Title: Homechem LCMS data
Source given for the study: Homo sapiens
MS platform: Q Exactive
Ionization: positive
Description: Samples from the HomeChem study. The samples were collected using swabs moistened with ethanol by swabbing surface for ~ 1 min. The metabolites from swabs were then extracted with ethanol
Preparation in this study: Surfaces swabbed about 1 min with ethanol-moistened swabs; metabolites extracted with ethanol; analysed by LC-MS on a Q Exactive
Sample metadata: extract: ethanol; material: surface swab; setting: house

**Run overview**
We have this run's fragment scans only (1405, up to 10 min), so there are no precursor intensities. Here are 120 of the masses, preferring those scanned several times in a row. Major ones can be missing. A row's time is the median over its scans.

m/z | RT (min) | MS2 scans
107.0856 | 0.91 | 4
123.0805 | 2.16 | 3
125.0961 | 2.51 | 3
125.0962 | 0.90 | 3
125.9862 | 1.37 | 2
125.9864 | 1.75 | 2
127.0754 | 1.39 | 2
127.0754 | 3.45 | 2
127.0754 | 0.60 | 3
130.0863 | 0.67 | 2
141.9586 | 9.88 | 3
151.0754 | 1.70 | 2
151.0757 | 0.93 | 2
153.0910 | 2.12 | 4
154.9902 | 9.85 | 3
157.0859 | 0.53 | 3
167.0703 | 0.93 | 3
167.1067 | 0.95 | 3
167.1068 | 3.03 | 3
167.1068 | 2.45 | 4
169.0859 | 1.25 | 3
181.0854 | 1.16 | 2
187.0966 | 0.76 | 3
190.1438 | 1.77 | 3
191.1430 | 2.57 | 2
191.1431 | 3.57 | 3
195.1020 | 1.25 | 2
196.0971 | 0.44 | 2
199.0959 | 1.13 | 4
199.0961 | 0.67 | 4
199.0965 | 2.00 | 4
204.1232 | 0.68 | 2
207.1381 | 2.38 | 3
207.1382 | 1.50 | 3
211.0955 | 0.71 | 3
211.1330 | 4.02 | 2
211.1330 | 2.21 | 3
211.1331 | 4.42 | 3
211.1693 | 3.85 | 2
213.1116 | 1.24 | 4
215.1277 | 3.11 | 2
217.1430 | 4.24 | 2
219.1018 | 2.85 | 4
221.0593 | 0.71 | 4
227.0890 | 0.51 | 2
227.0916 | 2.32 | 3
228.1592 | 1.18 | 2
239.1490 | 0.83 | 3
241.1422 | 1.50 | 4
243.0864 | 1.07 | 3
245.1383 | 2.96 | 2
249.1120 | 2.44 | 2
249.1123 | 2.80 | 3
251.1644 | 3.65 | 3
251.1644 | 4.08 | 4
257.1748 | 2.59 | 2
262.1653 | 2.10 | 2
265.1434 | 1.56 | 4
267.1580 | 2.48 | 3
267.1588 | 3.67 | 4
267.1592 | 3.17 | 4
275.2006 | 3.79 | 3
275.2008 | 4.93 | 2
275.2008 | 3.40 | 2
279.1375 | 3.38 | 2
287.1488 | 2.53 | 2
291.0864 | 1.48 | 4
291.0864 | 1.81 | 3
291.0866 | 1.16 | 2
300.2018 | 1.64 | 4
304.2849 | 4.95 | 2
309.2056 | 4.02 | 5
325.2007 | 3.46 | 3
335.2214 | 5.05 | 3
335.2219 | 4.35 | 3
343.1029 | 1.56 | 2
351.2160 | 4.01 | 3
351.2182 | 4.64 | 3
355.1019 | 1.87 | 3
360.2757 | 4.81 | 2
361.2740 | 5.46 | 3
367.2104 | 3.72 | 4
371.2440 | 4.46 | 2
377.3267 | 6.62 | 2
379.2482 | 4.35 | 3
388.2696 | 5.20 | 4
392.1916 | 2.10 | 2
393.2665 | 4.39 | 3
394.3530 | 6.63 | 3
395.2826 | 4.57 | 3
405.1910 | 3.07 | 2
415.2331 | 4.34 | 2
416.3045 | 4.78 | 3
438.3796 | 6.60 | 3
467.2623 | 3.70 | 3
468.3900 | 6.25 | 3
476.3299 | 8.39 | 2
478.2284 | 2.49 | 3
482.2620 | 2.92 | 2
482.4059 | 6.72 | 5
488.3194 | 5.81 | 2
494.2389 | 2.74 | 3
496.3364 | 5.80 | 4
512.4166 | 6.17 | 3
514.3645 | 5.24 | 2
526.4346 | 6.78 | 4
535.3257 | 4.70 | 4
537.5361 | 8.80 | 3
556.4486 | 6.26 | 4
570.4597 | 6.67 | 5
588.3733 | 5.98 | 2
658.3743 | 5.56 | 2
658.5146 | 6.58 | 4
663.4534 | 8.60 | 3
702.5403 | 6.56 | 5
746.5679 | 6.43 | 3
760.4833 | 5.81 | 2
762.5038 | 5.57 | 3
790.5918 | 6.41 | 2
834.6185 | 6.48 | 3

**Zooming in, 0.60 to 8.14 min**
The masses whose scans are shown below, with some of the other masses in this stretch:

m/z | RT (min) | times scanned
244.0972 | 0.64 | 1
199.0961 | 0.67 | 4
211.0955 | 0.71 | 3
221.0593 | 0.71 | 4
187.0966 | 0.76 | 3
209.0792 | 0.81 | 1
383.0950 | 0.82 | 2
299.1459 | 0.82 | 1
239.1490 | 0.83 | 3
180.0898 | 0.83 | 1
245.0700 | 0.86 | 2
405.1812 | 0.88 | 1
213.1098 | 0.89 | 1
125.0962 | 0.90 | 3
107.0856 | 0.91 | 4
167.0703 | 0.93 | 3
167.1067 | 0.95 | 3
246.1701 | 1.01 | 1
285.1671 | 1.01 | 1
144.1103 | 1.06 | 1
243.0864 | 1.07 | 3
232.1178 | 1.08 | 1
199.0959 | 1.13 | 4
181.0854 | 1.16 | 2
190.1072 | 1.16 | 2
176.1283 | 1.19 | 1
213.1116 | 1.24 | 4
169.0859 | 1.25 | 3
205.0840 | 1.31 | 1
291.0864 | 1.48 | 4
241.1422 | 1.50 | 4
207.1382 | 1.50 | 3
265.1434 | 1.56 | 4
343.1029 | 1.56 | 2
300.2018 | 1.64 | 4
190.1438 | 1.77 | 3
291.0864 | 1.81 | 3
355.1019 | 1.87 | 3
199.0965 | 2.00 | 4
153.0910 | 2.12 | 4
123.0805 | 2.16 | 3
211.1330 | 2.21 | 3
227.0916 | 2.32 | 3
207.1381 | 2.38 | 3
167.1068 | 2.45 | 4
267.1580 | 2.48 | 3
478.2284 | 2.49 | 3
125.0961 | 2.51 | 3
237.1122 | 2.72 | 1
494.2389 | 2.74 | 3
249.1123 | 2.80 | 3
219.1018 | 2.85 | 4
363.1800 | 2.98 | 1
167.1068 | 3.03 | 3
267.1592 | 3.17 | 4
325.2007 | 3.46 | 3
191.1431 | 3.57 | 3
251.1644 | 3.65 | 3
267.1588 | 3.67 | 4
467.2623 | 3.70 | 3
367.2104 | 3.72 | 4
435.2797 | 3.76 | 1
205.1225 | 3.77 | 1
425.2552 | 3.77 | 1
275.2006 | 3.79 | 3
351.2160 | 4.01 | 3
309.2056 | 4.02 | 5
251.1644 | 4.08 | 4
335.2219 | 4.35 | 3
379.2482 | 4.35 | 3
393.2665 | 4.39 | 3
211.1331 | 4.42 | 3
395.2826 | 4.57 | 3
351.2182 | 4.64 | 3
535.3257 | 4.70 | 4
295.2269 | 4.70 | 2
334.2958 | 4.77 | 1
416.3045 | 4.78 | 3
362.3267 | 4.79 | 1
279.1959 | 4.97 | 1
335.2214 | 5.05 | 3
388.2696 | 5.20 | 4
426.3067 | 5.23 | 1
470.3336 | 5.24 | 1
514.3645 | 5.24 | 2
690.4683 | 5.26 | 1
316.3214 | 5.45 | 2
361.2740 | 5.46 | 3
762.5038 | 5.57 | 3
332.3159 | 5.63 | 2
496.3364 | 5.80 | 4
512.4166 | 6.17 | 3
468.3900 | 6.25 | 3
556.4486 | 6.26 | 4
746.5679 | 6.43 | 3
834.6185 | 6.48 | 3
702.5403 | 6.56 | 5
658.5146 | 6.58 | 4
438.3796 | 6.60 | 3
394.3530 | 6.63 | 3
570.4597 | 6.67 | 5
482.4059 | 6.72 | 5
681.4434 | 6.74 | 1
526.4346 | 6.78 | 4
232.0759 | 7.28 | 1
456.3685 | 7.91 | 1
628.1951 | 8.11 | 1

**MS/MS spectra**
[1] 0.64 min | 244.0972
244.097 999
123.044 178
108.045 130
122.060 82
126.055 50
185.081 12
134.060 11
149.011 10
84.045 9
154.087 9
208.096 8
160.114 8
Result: Likely formula C14H13NO3 ([M+H]+, ion C14H14NO3+). (p = 0.81).
Fragment ions: 244.097: precursor; 134.060: C8H8NO+ (loss of C6H6O2); 126.055: C6H8NO2+ (loss of C8H6O); 123.044: C7H7O2+ (loss of C7H7NO); 122.060: C7H8NO+ (loss of C7H6O2); 108.045: C6H6NO+ (loss of C8H8O2); 84.045: C4H6NO+ (loss of C10H8O2)

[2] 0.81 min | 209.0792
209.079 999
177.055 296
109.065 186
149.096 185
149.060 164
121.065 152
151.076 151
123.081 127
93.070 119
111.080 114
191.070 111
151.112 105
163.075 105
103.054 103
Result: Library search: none. No formula scored well. By mass alone: 151.076 C9H11O2+, 149.096 C10H13O+, 121.065 C8H9O+, 111.080 C7H11O+, 109.065 C7H9O+, 103.054 C8H7+, 93.070 C7H9+.

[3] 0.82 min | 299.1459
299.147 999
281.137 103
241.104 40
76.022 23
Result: Tentative composition C13H24NaO6+. This scan alone may not settle the call.

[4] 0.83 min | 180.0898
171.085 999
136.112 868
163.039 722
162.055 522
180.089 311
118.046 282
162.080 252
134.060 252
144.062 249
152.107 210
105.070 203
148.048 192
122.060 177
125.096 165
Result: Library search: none. No formula scored well. Neutral losses: H2O to 162.080. By mass alone: 122.060 C7H8NO+, 105.070 C8H9+.

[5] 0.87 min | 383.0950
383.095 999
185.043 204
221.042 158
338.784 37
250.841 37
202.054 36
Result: Likely formula C15H20O10 ([M+Na]+, ion C15H20NaO10+). (p = 0.74).
Fragment ions: 383.095: precursor; 221.042: C9H10NaO5+ (loss of C6H10O5); 185.043: C6H10NaO5+ (loss of C9H10O5)
Ranked candidates for C15H20O10 [M+Na]+: COc1cc(C(=O)OC2OC(CO)C(O)C(O)C2O)cc(O)c1OC (0.07); Benzoic acid + 1O, 2MeO, O-Hex, COc1cc(C(=O)OC2OC(CO)C(O)C(O)C2O)cc(OC)c1O (0.07); COc1cc(C(=O)O)c(OC)cc1OC1OC(CO)C(O)C(O)C1O (in silico) (0.07); Glucosyringic acid, COc1cc(C(=O)O)cc(OC)c1OC1OC(CO)C(O)C(O)C1O (0.06); other (0.73)

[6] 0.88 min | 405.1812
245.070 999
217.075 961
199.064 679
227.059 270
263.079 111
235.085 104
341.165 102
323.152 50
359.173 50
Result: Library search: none. Tentative formulas, best first: C21H26FN2O5+ 0.15. Neutral losses: CH2O2 + H2O to 341.165.

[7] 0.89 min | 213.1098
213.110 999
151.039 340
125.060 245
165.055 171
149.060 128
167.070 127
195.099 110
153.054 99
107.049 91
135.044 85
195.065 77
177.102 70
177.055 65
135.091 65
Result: Tentative composition C9H18NaO4+. This scan alone may not settle the call.

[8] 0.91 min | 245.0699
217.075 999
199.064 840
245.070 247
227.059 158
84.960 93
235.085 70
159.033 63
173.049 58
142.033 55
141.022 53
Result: Reads as metal adduct ion. (p = 0.85)

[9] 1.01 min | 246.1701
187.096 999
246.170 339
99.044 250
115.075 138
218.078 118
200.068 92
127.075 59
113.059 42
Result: Likely formula C12H24NO4 ([M]+, ion C12H24NO4+). (p = 0.90). Likely class: Organonitrogen compounds.
Fragment ions: 246.170: precursor; 187.096: C9H15O4+ (loss of C3H9N); 127.075: C7H11O2+ (loss of C5H13NO2); 115.075: C6H11O2+ (loss of C6H13NO2); 113.059: C6H9O2+ (loss of C6H15NO2); 99.044: C5H7O2+ (loss of C7H17NO2)

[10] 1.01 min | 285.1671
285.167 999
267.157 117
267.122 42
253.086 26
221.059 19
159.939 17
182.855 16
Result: Tentative composition C13H26NaO5+.

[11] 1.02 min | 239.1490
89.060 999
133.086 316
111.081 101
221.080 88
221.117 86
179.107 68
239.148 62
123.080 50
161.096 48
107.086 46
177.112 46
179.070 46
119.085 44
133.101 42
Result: [M+H]+ of C10H22O6, probably pentaethylene glycol, OCCOCCOCCOCCOCCO. (p = 0.86). Likely class: Organooxygen compounds.
Fragment ions: 239.148: precursor; 177.112: C8H17O4+ (*CCOCCOCCOCCO); 133.086: C6H13O3+ (*CCOCCOCCO); 119.085: C9H11+; 111.081: C7H11O+; 107.086: C8H11+; 89.060: C4H9O2+ (*CCOCCO)
Ranked candidates for C10H22O6 [M+H]+: pentaethylene glycol, OCCOCCOCCOCCOCCO (0.86); other (0.14)

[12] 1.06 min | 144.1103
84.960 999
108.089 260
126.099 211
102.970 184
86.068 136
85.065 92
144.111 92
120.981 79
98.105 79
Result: Tentative composition C8H15O2+. What was isolated is the M+1 isotope of that ion.

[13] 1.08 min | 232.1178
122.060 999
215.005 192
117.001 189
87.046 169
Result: The ion is C10H18NO5+. This scan alone may not settle the call. (p = 0.97)

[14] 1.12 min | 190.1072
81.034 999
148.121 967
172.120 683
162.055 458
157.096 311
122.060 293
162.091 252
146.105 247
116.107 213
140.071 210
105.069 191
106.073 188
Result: The ion is C8H16NO4+.

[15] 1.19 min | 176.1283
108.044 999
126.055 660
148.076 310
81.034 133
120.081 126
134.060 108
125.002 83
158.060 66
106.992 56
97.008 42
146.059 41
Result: The ion is C8H18NO3+. This scan alone may not settle the call.

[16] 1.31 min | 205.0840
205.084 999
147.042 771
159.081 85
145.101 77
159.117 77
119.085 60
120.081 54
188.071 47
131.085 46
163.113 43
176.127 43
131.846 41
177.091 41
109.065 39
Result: Tentative composition C10H14NaO3+. (p = 0.73).
Fragment ions: 205.084: precursor; 147.042: C7H8NaO2+ (loss of C3H6O); 131.085: C10H11+; 119.085: C9H11+ (loss of CH3NaO3); 109.065: C7H9O+ (loss of C3H5NaO2)
Ranked candidates for C10H14O3 [M+Na]+: 2,2,6-trimethyl-7,7a-dihydro-3aH-1,3-benzodioxol-4-one, CC1=CC(=O)C2OC(C)(C)OC2C1 (0.09); 2,2-dimethyl-4,4a,8,8a-tetrahydro-1,3-benzodioxin-5-one, CC1(C)OCC2C(=O)C=CCC2O1 (0.07); 5-[(4S)-2,2-dimethyl-1,3-dioxolan-4-yl]penta-2,4-dienal, CC1(C)OCC(C=CC=CC=O)O1 (0.06); 2,2,3a-trimethyl-4,7a-dihydro-1,3-benzodioxol-5-one, CC1(C)OC2C=CC(=O)CC2(C)O1 (0.04); 2,2,7a-trimethyl-3a,4-dihydro-1,3-benzodioxol-5-one, CC1(C)OC2CC(=O)C=CC2(C)O1 (0.03); other (0.71)

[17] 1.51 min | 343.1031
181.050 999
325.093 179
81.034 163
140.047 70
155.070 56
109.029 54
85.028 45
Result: [M+H-H2O]+ of C15H20O10; a weak lead is COc1cc(C(=O)OCC2OC(O)C(O)C(O)C2O)cc(OC)c1O or something close to it. (p = 0.59). Likely class: Tannins.
Fragment ions: 325.093: C15H17O8+ (loss of H2O); 181.050: C9H9O4+ (loss of C6H10O5); 155.070: C8H11O3+ (loss of C7H8O6); 109.029: C6H5O2+; 85.028: C4H5O2+; 81.034: C5H5O+

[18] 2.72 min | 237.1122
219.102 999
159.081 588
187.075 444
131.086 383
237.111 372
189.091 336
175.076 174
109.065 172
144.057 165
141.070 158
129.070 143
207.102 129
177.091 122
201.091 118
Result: Likely formula C13H16O4 ([M+H]+, ion C13H17O4+). (p = 0.92).
Fragment ions: 237.111: precursor; 219.102: C13H15O3+ (loss of H2O); 207.102: C12H15O3+ (loss of CH2O); 201.091: C13H13O2+ (loss of 2 H2O); 189.091: C12H13O2+ (loss of CH4O2); 187.075: C12H11O2+; 177.091: C11H13O2+ (loss of C2H4O2); 175.076: C11H11O2+ (loss of C2H6O2); 159.081: C11H11O+ (loss of C2H6O3); 144.057: C10H8O+•; 141.070: C11H9+; 131.086: C10H11+ (loss of C3H6O4); 129.070: C10H9+ (loss of C3H8O4); 109.065: C7H9O+ (loss of C6H8O3)

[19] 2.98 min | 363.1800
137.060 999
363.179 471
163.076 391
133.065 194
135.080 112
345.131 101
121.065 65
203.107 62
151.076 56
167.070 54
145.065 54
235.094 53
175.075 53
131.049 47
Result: The ion is C20H27O6+. (p = 1.00).
Fragment ions: 363.179: precursor; 203.107: C13H15O2+ (loss of C7H12O4); 175.075: C11H11O2+ (loss of C9H16O4); 167.070: C9H11O3+ (loss of C11H16O3); 163.076: C10H11O2+; 151.076: C9H11O2+; 145.065: C10H9O+; 137.060: C8H9O2+; 133.065: C9H9O+; 131.049: C9H7O+; 121.065: C8H9O+

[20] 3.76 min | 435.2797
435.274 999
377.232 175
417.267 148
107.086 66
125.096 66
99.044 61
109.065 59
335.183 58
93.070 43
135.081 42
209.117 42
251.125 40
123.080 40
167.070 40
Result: Tentative composition C21H40NO8+. What was isolated is the M+1 isotope of that ion. (p = 0.50)

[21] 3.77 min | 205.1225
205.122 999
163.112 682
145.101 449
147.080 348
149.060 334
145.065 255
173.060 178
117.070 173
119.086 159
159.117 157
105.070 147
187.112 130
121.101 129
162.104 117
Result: The ion is C13H17O2+. (p = 1.00).
Fragment ions: 205.122: precursor; 187.112: C13H15O+ (loss of H2O); 163.112: C11H15O+ (loss of C2H2O); 162.104: C11H14O+•; 159.117: C12H15+ (loss of CH2O2); 149.060: C9H9O2+ (loss of C4H8); 147.080: C10H11O+ (loss of C3H6O); 145.101: C11H13+ (loss of C2H4O2); 145.065: C10H9O+ (loss of C3H8O); 119.086: C9H11+ (loss of C4H6O2); 117.070: C9H9+ (loss of C4H8O2); 105.070: C8H9+ (loss of C5H8O2)

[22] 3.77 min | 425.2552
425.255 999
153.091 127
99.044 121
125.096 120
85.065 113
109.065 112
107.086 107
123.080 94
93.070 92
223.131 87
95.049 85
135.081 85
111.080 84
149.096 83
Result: Level 4: C24H32N4O3 | [M+H]+.
Fragment ions: 425.255: precursor; 223.131: C11H17N3O2+•; 153.091: C9H13O2+; 149.096: C10H13O+; 111.080: C7H11O+; 109.065: C7H9O+; 107.086: C8H11+; 99.044: C5H7O2+; 95.049: C6H7O+; 93.070: C7H9+; 85.065: C5H9O+

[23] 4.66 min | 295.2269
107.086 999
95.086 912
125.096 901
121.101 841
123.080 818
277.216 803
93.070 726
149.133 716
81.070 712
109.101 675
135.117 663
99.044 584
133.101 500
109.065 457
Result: Level 3: related to the [M+H]+ ion of 8-[3-oxo-2-[(E)-pent-2-enyl]cyclopenten-1-yl]octanoic acid, CCC=CCC1=C(CCCCCCCC(=O)O)CCC1=O, with +H2 (+2.0157 Da). So [M+H]+ of C18H30O3. The formula is firmer than the structure.
Fragment ions: 277.216: C18H29O2+ (loss of H2O); 149.133: C11H17+ (loss of C7H14O3); 135.117: C10H15+ (loss of C8H16O3); 133.101: C10H13+ (loss of C8H18O3); 109.101: C8H13+ (loss of C10H18O3); 109.065: C7H9O+ (loss of C11H22O2); 107.086: C8H11+ (loss of C10H20O3); 95.086: C7H11+; 93.070: C7H9+; 81.070: C6H9+

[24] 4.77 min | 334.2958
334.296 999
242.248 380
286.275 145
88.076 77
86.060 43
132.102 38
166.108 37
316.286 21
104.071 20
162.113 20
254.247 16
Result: Likely formula C18H39NO4 ([M+H]+, ion C18H40NO4+). (p = 0.93). Likely class: Organonitrogen compounds.
Fragment ions: 334.296: precursor; 286.275: C17H36NO2+ (loss of CH4O2); 254.247: C16H32NO+; 242.248: C15H32NO+ (loss of C3H8O3); 166.108: C6H16NO4+ (loss of C12H24); 162.113: C7H16NO3+ (loss of C11H24O); 132.102: C6H14NO2+; 104.071: C4H10NO2+; 88.076: C4H10NO+; 86.060: C4H8NO+
Ranked candidates for C18H39NO4 [M+H]+: CCCCCCCCCCCC[N+]([O-])(CCO)CCOCCO (in silico) (0.12); 3-[2,3-dihydroxypropyl(dodecyl)amino]propane-1,2-diol, CCCCCCCCCCCCN(CC(O)CO)CC(O)CO (0.11); other (0.77)

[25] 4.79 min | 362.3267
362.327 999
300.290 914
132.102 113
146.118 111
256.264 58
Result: The ion is C20H44NO4+. (p = 1.00). Likely class: Organonitrogen compounds.
Fragment ions: 362.327: precursor; 300.290: C18H38NO2+ (loss of C2H6O2); 256.264: C16H34NO+ (loss of C4H10O3); 146.118: C7H16NO2+; 132.102: C6H14NO2+

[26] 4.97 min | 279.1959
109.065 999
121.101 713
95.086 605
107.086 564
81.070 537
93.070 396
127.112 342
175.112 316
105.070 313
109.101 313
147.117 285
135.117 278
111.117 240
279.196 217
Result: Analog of 1-methyl-4-(6-methylhept-5-en-2-yl)-2,3-dioxabicyclo[2.2.2]oct-5-ene (CC(C)=CCCC(C)C12C=CC(C)(CC1)OO2); mass difference +42.0106, +C2H2O. That gives C17H26O3 ([M+H]+). The link is tentative.
Fragment ions: 279.196: precursor; 175.112: C12H15O+ (loss of C5H12O2); 147.117: C11H15+ (loss of C6H12O3); 135.117: C10H15+ (loss of C7H12O3); 109.101: C8H13+ (loss of C9H14O3); 109.065: C7H9O+ (loss of C10H18O2); 107.086: C8H11+ (loss of C9H16O3); 105.070: C8H9+ (loss of C9H18O3); 95.086: C7H11+ (loss of C10H16O3); 93.070: C7H9+ (loss of C10H18O3); 81.070: C6H9+ (loss of C11H18O3)

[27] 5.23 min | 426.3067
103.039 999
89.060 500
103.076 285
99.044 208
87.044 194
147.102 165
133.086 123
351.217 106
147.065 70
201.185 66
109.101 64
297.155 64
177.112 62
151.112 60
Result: Likely formula C20H40O8 ([M+NH4]+, ion C20H44NO8+). (p = 0.98).
Fragment ions: 297.155: C12H25O8+ (loss of C8H19N); 201.185: C12H25O2+; 177.112: C8H17O4+; 151.112: C10H15O+; 147.102: C7H15O3+; 147.065: C6H11O4+; 133.086: C6H13O3+; 109.101: C8H13+; 103.076: C5H11O2+; 103.039: C4H7O3+; 99.044: C5H7O2+; 89.060: C4H9O2+; 87.044: C4H7O2+
Ranked candidates for C20H40O8 [M+NH4]+: CCCCCCCCOCCOCCOCCOCCOCCOCC(=O)O (0.26); other (0.74)

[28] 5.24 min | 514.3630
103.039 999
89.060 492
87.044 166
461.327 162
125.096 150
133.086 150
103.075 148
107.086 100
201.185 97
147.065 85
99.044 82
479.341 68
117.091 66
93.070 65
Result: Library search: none. No formula scored well. By mass alone: 147.065 C6H11O4+, 133.086 C6H13O3+, 117.091 C6H13O2+, 107.086 C8H11+, 103.075 C5H11O2+, 103.039 C4H7O3+, 99.044 C5H7O2+, 93.070 C7H9+, 89.060 C4H9O2+, 87.044 C4H7O2+. Often a marker: 89.060 (polyethylene glycol unit); isomers are possible.

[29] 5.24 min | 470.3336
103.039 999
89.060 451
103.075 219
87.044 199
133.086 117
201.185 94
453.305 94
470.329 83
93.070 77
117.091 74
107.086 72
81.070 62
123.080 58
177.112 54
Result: Likely formula C22H44O9 ([M+NH4]+, ion C22H48NO9+). (p = 0.96).
Fragment ions: 470.329: precursor; 453.305: C22H45O9+ (loss of NH3); 201.185: C12H25O2+; 177.112: C8H17O4+; 133.086: C6H13O3+; 117.091: C6H13O2+; 107.086: C8H11+; 103.075: C5H11O2+; 103.039: C4H7O3+; 93.070: C7H9+; 89.060: C4H9O2+; 87.044: C4H7O2+; 81.070: C6H9+
Ranked candidates for C22H44O9 [M+NH4]+: CCCCCCCCOCCOCCOCCOCCOCCOCCOCC(=O)O (0.47); other (0.53)

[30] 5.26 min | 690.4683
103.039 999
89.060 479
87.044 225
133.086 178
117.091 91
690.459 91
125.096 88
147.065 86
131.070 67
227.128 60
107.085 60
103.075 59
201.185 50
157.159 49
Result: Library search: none. Tentative formulas, best first: C34H70NNaO9P+ 0.24; C38H64N3O8+ 0.12. By mass alone: 147.065 C6H11O4+, 133.086 C6H13O3+, 131.070 C6H11O3+, 117.091 C6H13O2+, 107.085 C8H11+, 103.075 C5H11O2+, 103.039 C4H7O3+, 89.060 C4H9O2+, 87.044 C4H7O2+. Often a marker: 133.086 (polyethylene glycol unit), 89.060 (polyethylene glycol unit); isomers are possible.

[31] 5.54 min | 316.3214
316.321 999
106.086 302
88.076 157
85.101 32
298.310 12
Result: The ion is C19H42NO2+. (p = 1.00).
Fragment ions: 316.321: precursor; 298.310: C19H40NO+ (loss of H2O); 85.101: C6H13+

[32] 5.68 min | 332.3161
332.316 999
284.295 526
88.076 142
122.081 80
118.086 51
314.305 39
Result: Likely formula C19H41NO3 ([M+H]+, ion C19H42NO3+). (p = 0.77).
Fragment ions: 332.316: precursor; 314.305: C19H40NO2+ (loss of H2O); 284.295: C18H38NO+ (loss of CH4O2); 122.081: C4H12NO3+; 118.086: C5H12NO2+; 88.076: C4H10NO+
Ranked candidates for C19H41NO3 [M+H]+: CCCCCCCCCCCCCCC[N+]([O-])(CCO)CCO (in silico) (0.20); other (0.80)

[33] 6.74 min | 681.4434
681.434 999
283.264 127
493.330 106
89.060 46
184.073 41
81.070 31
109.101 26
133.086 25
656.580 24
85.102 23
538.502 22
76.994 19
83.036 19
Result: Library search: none. No formula scored well. By mass alone: 133.086 C6H13O3+, 109.101 C8H13+, 89.060 C4H9O2+, 81.070 C6H9+. Often a marker: 133.086 (polyethylene glycol unit), 89.060 (polyethylene glycol unit); isomers are possible.

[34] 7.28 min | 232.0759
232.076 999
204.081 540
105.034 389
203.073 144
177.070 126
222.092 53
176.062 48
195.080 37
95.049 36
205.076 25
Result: The ion is C16H10NO+. (p = 1.00). Likely class: Benzene and substituted derivatives.
Fragment ions: 232.076: precursor; 204.081: C15H10N+ (loss of CO); 203.073: C15H9N+•; 177.070: C14H9+ (loss of C2HNO); 105.034: C7H5O+ (loss of C9H5N)

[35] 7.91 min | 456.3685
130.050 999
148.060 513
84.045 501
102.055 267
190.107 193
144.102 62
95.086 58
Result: The ion is C26H50NO5+. (p = 1.00). Likely class: Carboxylic acids and derivatives.
Fragment ions: 190.107: C8H16NO4+; 148.060: C5H10NO4+; 144.102: C7H14NO2+; 130.050: C5H8NO3+; 102.055: C4H8NO2+; 95.086: C7H11+; 84.045: C4H6NO+

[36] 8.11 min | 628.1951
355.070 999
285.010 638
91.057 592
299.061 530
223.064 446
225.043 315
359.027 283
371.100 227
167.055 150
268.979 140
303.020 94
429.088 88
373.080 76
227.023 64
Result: Reads as siloxane background ion. (p = 0.95)

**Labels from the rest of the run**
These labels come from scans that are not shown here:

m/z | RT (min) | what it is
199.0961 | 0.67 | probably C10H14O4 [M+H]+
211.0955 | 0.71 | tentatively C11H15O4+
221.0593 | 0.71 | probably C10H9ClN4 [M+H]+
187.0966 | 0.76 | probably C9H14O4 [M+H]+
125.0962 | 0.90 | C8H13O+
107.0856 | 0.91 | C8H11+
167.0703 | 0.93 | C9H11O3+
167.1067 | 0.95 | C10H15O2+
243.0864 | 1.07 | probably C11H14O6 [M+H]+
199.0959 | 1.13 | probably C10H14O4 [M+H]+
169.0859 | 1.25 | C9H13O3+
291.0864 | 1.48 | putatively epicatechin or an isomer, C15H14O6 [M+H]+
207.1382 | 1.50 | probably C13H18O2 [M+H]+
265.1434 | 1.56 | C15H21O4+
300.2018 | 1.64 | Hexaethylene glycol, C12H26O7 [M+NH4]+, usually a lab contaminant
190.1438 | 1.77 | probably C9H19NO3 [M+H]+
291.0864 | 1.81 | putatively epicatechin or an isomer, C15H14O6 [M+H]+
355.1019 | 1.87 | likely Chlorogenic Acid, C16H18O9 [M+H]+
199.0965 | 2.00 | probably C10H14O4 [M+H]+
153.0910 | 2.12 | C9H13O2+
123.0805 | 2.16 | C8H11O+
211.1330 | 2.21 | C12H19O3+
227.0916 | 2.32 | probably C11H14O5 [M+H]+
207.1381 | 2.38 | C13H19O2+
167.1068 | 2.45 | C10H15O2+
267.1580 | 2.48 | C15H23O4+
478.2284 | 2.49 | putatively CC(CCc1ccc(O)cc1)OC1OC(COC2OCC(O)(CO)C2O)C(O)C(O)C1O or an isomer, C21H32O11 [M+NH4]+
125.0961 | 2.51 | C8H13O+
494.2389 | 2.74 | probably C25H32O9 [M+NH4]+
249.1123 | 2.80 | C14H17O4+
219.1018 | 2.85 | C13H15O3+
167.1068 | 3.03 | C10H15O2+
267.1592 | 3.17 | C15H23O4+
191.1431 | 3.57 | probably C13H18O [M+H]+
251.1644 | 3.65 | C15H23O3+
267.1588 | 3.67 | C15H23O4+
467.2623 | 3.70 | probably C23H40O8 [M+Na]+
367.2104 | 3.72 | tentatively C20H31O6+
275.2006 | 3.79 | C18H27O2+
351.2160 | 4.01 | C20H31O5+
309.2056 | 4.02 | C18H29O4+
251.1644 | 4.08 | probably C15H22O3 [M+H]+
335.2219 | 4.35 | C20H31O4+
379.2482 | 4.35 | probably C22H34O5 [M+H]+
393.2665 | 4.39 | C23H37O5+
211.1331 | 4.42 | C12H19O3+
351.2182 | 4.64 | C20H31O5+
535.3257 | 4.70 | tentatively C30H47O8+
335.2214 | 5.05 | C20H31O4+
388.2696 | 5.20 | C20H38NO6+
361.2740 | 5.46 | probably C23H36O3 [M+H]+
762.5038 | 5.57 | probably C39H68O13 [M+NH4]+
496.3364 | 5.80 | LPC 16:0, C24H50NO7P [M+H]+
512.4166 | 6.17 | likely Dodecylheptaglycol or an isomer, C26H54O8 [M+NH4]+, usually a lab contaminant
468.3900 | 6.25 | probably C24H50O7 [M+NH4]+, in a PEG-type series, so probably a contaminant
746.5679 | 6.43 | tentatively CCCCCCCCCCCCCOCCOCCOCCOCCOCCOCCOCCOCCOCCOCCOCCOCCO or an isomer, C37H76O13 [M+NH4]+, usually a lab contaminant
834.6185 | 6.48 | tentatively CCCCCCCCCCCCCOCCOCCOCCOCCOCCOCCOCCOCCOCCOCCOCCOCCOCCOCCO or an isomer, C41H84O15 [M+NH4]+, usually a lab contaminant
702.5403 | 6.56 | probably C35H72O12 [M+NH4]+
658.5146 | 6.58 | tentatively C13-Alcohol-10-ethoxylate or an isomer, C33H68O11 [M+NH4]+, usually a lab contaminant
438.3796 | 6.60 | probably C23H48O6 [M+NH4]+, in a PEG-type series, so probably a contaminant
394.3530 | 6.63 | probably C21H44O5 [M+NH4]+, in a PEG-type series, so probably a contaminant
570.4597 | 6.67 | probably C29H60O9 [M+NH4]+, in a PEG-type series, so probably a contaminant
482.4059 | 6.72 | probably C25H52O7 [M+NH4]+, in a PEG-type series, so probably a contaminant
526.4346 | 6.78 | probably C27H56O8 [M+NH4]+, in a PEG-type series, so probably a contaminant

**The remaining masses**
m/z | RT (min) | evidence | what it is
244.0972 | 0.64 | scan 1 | probably C14H13NO3 [M+H]+
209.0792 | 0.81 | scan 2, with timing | probably [M+Na]+ of the molecule that gives 187.0966 (C9H14O4)
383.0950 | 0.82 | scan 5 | probably C15H20O10 [M+Na]+
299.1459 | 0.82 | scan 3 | tentatively C13H24NaO6+
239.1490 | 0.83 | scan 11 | likely pentaethylene glycol, C10H22O6 [M+H]+, usually a lab contaminant
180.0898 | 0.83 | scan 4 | no label
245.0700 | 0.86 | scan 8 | probably a metal adduct ion
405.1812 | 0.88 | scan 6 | no label
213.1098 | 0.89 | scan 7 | tentatively C9H18NaO4+
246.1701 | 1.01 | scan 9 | probably C12H24NO4 [M]+
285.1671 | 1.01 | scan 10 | tentatively C13H26NaO5+
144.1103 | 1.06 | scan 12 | perhaps an isotope peak of C8H15O2+
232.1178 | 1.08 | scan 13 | probably C10H18NO5+
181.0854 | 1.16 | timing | probably [M+H-H2O]+ of the molecule that gives 199.0959 (C10H14O4)
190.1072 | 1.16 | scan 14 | probably C8H16NO4+
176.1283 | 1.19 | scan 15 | probably C8H18NO3+
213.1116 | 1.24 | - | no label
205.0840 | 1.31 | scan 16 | tentatively C10H14NaO3+
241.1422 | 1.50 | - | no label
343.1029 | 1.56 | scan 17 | tentatively COc1cc(C(=O)OCC2OC(O)C(O)C(O)C2O)cc(OC)c1O or an isomer, C15H20O10 [M+H-H2O]+
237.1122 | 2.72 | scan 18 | probably C13H16O4 [M+H]+
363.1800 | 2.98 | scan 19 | C20H27O6+
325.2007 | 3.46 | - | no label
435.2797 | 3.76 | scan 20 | perhaps an isotope peak of C21H40NO8+
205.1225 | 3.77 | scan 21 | C13H17O2+
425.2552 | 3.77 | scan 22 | probably C24H32N4O3 [M+H]+
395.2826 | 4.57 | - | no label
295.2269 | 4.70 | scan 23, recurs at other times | probably C18H30O3 [M+H]+ (perhaps background, or a peak's tail)
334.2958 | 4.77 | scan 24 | probably C18H39NO4 [M+H]+
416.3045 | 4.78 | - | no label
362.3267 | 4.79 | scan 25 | C20H44NO4+
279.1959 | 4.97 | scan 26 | probably C17H26O3 [M+H]+
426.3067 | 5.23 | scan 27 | probably C20H40O8 [M+NH4]+
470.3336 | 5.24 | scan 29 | probably C22H44O9 [M+NH4]+
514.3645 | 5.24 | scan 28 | no label
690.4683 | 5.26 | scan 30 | no label
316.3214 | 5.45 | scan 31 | C19H42NO2+
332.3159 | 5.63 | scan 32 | probably C19H41NO3 [M+H]+
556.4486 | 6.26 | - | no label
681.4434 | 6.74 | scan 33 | no label
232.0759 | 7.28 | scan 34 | C16H10NO+
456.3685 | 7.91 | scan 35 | C26H50NO5+
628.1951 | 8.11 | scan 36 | probably a siloxane background ion

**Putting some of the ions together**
- At 0.76 min, 2 masses probably come from one molecule, C9H14O4: 187.0966 [M+H]+ and 209.0792 [M+Na]+.
- At 1.13 min, 2 masses probably come from one molecule, C10H14O4: 199.0959 [M+H]+ and 181.0854 [M+H-H2O]+.